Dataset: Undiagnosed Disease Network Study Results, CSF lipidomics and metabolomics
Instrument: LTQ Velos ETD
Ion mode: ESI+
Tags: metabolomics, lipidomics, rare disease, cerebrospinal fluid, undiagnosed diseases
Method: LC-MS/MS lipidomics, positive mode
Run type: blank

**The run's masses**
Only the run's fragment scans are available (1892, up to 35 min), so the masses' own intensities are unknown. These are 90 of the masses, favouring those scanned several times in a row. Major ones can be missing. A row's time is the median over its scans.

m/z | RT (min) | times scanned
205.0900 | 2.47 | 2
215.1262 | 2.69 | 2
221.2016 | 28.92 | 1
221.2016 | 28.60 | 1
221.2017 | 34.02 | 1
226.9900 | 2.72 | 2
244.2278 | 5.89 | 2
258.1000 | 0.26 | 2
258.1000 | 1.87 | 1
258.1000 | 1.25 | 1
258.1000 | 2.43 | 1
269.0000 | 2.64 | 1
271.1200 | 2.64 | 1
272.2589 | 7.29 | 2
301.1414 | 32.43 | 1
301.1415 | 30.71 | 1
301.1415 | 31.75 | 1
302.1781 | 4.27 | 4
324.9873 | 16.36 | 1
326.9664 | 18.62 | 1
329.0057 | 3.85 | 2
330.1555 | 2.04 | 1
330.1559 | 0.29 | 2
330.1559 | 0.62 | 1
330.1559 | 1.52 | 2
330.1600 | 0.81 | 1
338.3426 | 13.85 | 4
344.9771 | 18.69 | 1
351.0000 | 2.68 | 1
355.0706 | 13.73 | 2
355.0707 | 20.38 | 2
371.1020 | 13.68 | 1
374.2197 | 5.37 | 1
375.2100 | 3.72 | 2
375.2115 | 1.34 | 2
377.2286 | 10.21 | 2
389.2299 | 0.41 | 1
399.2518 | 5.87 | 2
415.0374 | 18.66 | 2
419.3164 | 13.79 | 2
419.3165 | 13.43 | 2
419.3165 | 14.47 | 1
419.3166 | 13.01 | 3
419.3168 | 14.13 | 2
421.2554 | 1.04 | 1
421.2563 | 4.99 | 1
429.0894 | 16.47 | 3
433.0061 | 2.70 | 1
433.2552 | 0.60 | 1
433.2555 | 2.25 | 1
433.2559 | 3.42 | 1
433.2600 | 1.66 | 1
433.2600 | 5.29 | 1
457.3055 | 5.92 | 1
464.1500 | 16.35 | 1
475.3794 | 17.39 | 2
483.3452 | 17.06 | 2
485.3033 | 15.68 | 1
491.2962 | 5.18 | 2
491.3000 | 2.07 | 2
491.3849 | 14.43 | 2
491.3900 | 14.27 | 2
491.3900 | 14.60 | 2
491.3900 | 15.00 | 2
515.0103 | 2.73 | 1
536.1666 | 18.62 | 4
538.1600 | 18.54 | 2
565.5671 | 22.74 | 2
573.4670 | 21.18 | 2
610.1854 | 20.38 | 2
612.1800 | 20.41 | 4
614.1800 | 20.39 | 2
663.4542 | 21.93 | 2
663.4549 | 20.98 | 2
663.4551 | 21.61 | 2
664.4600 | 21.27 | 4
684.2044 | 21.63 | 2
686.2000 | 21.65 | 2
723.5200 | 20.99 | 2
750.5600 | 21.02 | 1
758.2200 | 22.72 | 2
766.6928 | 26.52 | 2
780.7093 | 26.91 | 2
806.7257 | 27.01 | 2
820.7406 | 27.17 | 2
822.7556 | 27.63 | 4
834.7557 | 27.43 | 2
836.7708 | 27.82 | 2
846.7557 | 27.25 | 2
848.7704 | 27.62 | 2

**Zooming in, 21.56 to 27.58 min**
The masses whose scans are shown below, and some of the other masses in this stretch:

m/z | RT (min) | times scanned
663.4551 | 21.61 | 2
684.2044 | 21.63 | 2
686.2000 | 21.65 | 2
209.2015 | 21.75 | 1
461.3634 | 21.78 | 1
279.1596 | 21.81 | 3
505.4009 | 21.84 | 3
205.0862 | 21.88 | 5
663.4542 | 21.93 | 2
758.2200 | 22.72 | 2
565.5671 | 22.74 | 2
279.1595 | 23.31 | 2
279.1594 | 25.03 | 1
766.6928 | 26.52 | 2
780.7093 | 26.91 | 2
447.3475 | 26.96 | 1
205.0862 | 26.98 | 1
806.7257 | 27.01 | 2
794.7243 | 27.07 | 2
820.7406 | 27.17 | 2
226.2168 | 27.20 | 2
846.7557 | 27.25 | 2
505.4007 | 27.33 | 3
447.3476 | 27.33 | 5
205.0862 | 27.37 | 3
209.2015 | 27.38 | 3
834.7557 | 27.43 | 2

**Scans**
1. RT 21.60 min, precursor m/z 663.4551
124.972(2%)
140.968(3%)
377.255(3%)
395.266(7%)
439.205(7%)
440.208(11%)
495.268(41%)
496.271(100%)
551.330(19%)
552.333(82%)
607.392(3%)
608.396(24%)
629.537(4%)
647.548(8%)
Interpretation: [M+H]+ of C42H63O4P, probably Tris(2,4-di-tert-butylphenyl)phosphate, CC(C)(C)c1ccc(OP(=O)(Oc2ccc(C(C)(C)C)cc2C(C)(C)C)Oc2ccc(C(C)(C)C)cc2C(C)(C)C)c(C(C)(C)C)c1.

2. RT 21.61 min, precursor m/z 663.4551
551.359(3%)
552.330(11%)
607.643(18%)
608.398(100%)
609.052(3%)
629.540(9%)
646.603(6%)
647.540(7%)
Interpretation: [M+H]+ of C42H63O4P, probably Tris(2,4-di-tert-butylphenyl)phosphate, CC(C)(C)c1ccc(OP(=O)(Oc2ccc(C(C)(C)C)cc2C(C)(C)C)Oc2ccc(C(C)(C)C)cc2C(C)(C)C)c(C(C)(C)C)c1. Likely class: Organic phosphoric acids and derivatives. This scan alone may not settle the call.
Ranked candidates for C42H63O4P [M+H]+:
Tris(2,4-di-tert-butylphenyl)phosphate, CC(C)(C)c1ccc(OP(=O)(Oc2ccc(C(C)(C)C)cc2C(C)(C)C)Oc2ccc(C(C)(C)C)cc2C(C)(C)C)c(C(C)(C)C)c1: 77%
not listed: 23%

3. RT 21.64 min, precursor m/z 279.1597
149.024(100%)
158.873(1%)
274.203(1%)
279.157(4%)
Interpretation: Ion C16H23O4+, likely [M+H]+ of C16H22O4; structure open. Likely class: Benzene and substituted derivatives.
Peak formulas, by exact mass:
149.024: C8H5O3+
279.157: C16H23O4+ (precursor)
Ranked candidates for C16H22O4 [M+H]+:
Dibutyl phthalate, CCCCOC(=O)c1ccccc1C(=O)OCCCC: 30%
Diisobutyl phthalate, CC(C)COC(=O)c1ccccc1C(=O)OCC(C)C: 5%
Octyl hydrogen phthalate, CCCCCCCCOC(=O)c1ccccc1C(=O)O: 5%
not listed: 60%

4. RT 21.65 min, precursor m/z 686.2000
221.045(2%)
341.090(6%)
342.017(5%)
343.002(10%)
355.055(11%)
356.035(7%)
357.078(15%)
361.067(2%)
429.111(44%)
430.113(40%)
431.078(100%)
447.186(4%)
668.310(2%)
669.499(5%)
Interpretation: Reads as siloxane background ion. This scan alone may not settle the call.

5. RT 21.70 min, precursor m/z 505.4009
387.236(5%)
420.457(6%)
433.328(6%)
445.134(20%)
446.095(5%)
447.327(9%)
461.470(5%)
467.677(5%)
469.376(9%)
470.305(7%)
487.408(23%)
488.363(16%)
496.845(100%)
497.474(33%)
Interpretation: Ion formula probably C30H53N2O4+. This scan alone may not settle the call. Much of the strong signal is not assigned to this ion.

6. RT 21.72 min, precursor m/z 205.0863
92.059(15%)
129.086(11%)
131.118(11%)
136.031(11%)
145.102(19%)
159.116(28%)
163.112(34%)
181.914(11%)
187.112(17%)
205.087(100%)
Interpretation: Ion formula probably C12H13O3+. This scan alone may not settle the call.

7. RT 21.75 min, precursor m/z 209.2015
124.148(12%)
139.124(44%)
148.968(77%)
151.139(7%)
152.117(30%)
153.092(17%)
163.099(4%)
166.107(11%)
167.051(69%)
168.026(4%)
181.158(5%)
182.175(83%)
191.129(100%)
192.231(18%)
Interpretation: The ion is C13H25N2+. This scan alone may not settle the call. Much of the strong signal is not assigned to this ion.

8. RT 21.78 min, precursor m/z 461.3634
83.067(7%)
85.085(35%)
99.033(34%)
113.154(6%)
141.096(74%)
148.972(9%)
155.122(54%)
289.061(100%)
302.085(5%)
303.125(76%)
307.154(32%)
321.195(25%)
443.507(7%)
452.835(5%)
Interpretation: Ion formula probably C29H49O4+. This scan alone may not settle the call. Much of the strong signal is not assigned to this ion.

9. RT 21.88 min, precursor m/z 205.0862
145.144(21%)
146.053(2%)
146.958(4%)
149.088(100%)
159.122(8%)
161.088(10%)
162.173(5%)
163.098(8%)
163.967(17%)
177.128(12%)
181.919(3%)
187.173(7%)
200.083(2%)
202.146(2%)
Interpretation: Ion formula probably C12H13O3+. This scan alone may not settle the call. Much of the strong signal is not assigned to this ion.

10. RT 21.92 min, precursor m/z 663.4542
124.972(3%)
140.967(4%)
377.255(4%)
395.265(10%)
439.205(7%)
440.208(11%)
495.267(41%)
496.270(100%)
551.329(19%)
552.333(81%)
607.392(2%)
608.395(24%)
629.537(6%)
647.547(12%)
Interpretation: [M+H]+ of C42H63O4P; best candidate, uncertain: Tris(2,4-di-tert-butylphenyl)phosphate, CC(C)(C)c1ccc(OP(=O)(Oc2ccc(C(C)(C)C)cc2C(C)(C)C)Oc2ccc(C(C)(C)C)cc2C(C)(C)C)c(C(C)(C)C)c1.

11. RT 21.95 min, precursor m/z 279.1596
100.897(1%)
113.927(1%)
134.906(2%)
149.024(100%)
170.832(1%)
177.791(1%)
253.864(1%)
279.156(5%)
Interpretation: Ion C16H23O4+, likely [M+H]+ of C16H22O4; structure open.
Peak formulas, by exact mass:
149.024: C8H5O3+
Ranked candidates for C16H22O4 [M+H]+:
Octyl hydrogen phthalate, CCCCCCCCOC(=O)c1ccccc1C(=O)O: 21%
Diisobutyl phthalate, CC(C)COC(=O)c1ccccc1C(=O)OCC(C)C: 6%
Dibutyl phthalate, CCCCOC(=O)c1ccccc1C(=O)OCCCC: 6%
not listed: 67%

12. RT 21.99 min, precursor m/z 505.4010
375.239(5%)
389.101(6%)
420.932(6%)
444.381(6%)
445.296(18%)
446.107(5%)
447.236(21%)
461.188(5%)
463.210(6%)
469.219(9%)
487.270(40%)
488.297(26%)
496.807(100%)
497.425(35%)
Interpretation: Ion formula probably C30H53N2O4+. This scan alone may not settle the call. Much of the strong signal is not assigned to this ion.

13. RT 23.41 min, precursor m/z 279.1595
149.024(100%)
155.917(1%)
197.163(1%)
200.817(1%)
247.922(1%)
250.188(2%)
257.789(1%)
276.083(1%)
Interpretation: Ion C16H23O4+, likely [M+H]+ of C16H22O4; structure open.
Peak formulas, by exact mass:
149.024: C8H5O3+

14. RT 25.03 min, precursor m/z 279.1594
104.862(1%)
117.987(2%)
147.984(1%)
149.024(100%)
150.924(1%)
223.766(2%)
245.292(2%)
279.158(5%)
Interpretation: Ion C16H23O4+, likely [M+H]+ of C16H22O4; structure open. Likely class: Benzene and substituted derivatives.
Peak formulas, by exact mass:
149.024: C8H5O3+
279.158: C16H23O4+ (precursor)
Ranked candidates for C16H22O4 [M+H]+:
Diisobutyl phthalate, CC(C)COC(=O)c1ccccc1C(=O)OCC(C)C: 21%
Octyl hydrogen phthalate, CCCCCCCCOC(=O)c1ccccc1C(=O)O: 6%
Dibutyl phthalate, CCCCOC(=O)c1ccccc1C(=O)OCCCC: 5%
not listed: 68%

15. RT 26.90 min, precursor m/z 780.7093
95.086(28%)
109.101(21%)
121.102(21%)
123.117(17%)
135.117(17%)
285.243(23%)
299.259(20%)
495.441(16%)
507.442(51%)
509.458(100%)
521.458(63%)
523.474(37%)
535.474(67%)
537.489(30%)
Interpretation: [M+NH4]+ of TG 45:1, C48H90O6 (rule-based lipid annotation).
Peak formulas, by exact mass:
95.086: C7H11+
109.101: C8H13+
121.102: C9H13+
123.117: C9H15+
135.117: C10H15+
285.243: C17H33O3+
299.259: C18H35O3+
495.441: C31H59O4+
507.442: C32H59O4+
509.458: C32H61O4+
521.458: C33H61O4+
523.474: C33H63O4+
535.474: C34H63O4+
537.489: C34H65O4+

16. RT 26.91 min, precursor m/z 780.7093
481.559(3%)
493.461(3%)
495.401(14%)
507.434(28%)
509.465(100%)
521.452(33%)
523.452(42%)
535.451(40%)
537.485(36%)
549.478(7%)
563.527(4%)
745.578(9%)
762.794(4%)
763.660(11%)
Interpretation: The ion is C48H94NO6+. This scan alone may not settle the call.

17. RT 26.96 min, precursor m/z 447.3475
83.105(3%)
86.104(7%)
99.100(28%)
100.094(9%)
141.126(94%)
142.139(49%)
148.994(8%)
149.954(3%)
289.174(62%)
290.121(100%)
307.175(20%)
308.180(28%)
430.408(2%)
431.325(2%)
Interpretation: The ion is C28H47O4+. This scan alone may not settle the call. Much of the strong signal is not assigned to this ion.

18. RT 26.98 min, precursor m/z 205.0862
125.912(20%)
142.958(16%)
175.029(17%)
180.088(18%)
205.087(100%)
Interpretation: Ion formula probably C12H13O3+.

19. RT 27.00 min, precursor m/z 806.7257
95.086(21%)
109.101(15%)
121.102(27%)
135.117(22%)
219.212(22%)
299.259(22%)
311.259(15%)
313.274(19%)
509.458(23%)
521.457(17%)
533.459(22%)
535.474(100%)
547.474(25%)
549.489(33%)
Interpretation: [M+NH4]+ of TG 47:2, C50H92O6 (rule-based lipid annotation).
Peak formulas, by exact mass:
95.086: C7H11+
109.101: C8H13+
121.102: C9H13+
135.117: C10H15+
219.212: C16H27+
299.259: C18H35O3+
311.259: C19H35O3+
313.274: C19H37O3+
509.458: C32H61O4+
521.457: C33H61O4+
533.459: C34H61O4+
535.474: C34H63O4+
547.474: C35H63O4+
549.489: C35H65O4+

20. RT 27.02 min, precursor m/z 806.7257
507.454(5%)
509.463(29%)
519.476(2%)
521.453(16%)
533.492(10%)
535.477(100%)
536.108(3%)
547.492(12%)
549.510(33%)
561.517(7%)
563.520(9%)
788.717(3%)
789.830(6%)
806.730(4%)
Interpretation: The ion is C50H96NO6+. Likely class: Glycerolipids.
Peak formulas, by exact mass:
533.492: C35H65O3+
535.477: C34H63O4+
547.492: C32H67O6+
806.730: C50H96NO6+ (precursor)

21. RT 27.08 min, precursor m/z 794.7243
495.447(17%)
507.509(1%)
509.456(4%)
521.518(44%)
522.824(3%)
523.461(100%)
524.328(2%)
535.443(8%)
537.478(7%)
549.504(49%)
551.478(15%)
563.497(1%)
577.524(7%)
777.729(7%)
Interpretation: The ion is C49H96NO6+.
Peak formulas, by exact mass:
509.456: C32H61O4+
577.524: C37H69O4+

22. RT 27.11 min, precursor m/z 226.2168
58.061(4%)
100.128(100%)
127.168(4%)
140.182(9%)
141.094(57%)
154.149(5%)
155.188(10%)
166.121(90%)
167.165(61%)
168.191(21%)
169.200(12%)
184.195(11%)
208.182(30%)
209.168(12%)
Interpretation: Ion formula probably C14H28NO+. This scan alone may not settle the call. Much of the strong signal is not assigned to this ion.

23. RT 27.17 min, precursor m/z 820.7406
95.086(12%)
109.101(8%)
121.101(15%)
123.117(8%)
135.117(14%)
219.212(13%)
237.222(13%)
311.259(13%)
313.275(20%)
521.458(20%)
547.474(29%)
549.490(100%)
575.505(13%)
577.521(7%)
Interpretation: [M+NH4]+ of TG 48:2, C51H94O6 (rule-based lipid annotation).
Peak formulas, by exact mass:
95.086: C7H11+
109.101: C8H13+
121.101: C9H13+
123.117: C9H15+
135.117: C10H15+
219.212: C16H27+
237.222: C16H29O+
311.259: C19H35O3+
313.275: C19H37O3+
521.458: C33H61O4+
547.474: C35H63O4+
549.490: C35H65O4+
575.505: C37H67O4+
577.521: C37H69O4+

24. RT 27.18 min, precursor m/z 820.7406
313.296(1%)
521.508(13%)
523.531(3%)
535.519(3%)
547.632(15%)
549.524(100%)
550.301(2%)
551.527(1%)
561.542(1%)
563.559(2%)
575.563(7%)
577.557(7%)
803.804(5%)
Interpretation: Ion C51H98NO6+, likely [M+NH4]+ of C51H94O6; structure open. Likely class: Glycerolipids. This scan alone may not settle the call.
Peak formulas, by exact mass:
549.524: C36H69O3+
577.557: C38H73O3+

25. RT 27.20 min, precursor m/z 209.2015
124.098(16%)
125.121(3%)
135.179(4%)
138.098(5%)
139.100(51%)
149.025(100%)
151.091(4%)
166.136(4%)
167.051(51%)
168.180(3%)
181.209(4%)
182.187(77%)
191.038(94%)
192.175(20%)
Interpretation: The ion is C13H25N2+. This scan alone may not settle the call. Much of the strong signal is not assigned to this ion.

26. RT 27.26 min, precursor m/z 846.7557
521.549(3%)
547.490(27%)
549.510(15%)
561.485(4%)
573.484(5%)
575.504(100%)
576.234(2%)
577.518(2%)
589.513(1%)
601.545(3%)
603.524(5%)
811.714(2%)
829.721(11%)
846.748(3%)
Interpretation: [M+NH4]+ of TG 50:3, C53H96O6 (rule-based lipid annotation).
Peak formulas, by exact mass:
575.504: C37H67O4+
846.748: C53H100NO6+ (precursor)

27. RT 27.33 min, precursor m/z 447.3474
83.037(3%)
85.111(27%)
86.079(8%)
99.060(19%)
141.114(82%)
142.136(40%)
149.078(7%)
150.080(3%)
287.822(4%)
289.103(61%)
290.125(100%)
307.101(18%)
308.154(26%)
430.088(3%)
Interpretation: Ion formula probably C28H47O4+. This scan alone may not settle the call. Much of the strong signal is not assigned to this ion.

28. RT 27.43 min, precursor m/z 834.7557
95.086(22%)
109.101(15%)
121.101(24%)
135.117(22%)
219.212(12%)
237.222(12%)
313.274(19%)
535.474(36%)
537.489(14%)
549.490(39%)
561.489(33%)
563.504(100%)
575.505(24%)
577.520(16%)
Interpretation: Level 3: TG 49:2 | C52H96O6 | [M+NH4]+.
Peak formulas, by exact mass:
95.086: C7H11+
109.101: C8H13+
121.101: C9H13+
135.117: C10H15+
219.212: C16H27+
237.222: C16H29O+
313.274: C19H37O3+
535.474: C34H63O4+
537.489: C34H65O4+
549.490: C35H65O4+
561.489: C36H65O4+
563.504: C36H67O4+
575.505: C37H67O4+
577.520: C37H69O4+

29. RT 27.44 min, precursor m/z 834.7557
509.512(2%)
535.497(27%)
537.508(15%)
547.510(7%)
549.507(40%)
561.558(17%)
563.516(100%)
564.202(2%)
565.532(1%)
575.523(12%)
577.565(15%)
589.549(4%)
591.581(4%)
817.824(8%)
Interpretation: The ion is C52H100NO6+. This scan alone may not settle the call.

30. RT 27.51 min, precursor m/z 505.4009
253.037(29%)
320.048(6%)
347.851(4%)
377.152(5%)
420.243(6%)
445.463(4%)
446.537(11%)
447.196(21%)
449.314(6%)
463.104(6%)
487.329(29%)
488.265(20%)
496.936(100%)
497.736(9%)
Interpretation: Ion formula probably C30H53N2O4+. This scan alone may not settle the call. Much of the strong signal is not assigned to this ion.

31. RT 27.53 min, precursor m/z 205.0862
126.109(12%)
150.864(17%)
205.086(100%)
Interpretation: Ion formula probably C12H13O3+. This scan alone may not settle the call.

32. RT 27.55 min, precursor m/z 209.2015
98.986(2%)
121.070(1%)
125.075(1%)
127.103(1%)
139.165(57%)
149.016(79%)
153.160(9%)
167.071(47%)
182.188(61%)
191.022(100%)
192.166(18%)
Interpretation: The ion is C13H25N2+. This scan alone may not settle the call. Much of the strong signal is not assigned to this ion.

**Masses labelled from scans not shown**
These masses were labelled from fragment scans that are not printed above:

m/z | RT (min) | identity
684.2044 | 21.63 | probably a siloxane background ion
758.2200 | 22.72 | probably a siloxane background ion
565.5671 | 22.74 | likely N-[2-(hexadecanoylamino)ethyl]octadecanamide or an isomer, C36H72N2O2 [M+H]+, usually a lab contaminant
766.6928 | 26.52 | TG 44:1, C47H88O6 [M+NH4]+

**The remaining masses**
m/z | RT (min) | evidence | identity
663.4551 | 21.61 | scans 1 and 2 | likely Tris(2,4-di-tert-butylphenyl)phosphate, C42H63O4P [M+H]+, usually a lab contaminant
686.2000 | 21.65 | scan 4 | probably a siloxane background ion
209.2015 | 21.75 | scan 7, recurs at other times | probably C13H25N2+ (the spectrum may be mixed) (perhaps background, or a peak's tail)
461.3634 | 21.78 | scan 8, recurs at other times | tentatively C29H49O4+ (the spectrum may be mixed) (perhaps background, or a peak's tail)
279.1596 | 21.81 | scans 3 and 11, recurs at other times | probably C16H22O4 [M+H]+ (perhaps background, or a peak's tail)
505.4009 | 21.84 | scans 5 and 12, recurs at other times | tentatively C30H53N2O4+ (the spectrum may be mixed) (perhaps background, or a peak's tail)
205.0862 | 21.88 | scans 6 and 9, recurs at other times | tentatively C12H13O3+ (perhaps background, or a peak's tail)
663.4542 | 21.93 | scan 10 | tentatively Tris(2,4-di-tert-butylphenyl)phosphate, C42H63O4P [M+H]+, usually a lab contaminant
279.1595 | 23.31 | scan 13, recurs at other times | probably C16H22O4 [M+H]+ (perhaps background, or a peak's tail)
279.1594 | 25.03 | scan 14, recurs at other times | probably C16H22O4 [M+H]+ (perhaps background, or a peak's tail)
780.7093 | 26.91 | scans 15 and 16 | TG 45:1, C48H90O6 [M+NH4]+
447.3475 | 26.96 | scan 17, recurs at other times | probably C28H47O4+ (the spectrum may be mixed) (perhaps background, or a peak's tail)
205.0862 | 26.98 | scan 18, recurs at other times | tentatively C12H13O3+ (perhaps background, or a peak's tail)
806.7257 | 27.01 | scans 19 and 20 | TG 47:2, C50H92O6 [M+NH4]+
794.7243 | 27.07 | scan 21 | C49H96NO6+
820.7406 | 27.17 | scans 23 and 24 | TG 48:2, C51H94O6 [M+NH4]+
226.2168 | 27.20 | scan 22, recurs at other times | tentatively C14H28NO+ (the spectrum may be mixed) (perhaps background, or a peak's tail)
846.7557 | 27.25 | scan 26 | TG 50:3, C53H96O6 [M+NH4]+
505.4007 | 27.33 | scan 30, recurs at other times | tentatively C30H53N2O4+ (the spectrum may be mixed) (perhaps background, or a peak's tail)
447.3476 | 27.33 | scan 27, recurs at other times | tentatively C28H47O4+ (the spectrum may be mixed) (perhaps background, or a peak's tail)
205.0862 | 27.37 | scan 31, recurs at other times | tentatively C12H13O3+ (perhaps background, or a peak's tail)
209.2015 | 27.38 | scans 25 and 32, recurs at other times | probably C13H25N2+ (the spectrum may be mixed) (perhaps background, or a peak's tail)
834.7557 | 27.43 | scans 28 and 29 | TG 49:2, C52H96O6 [M+NH4]+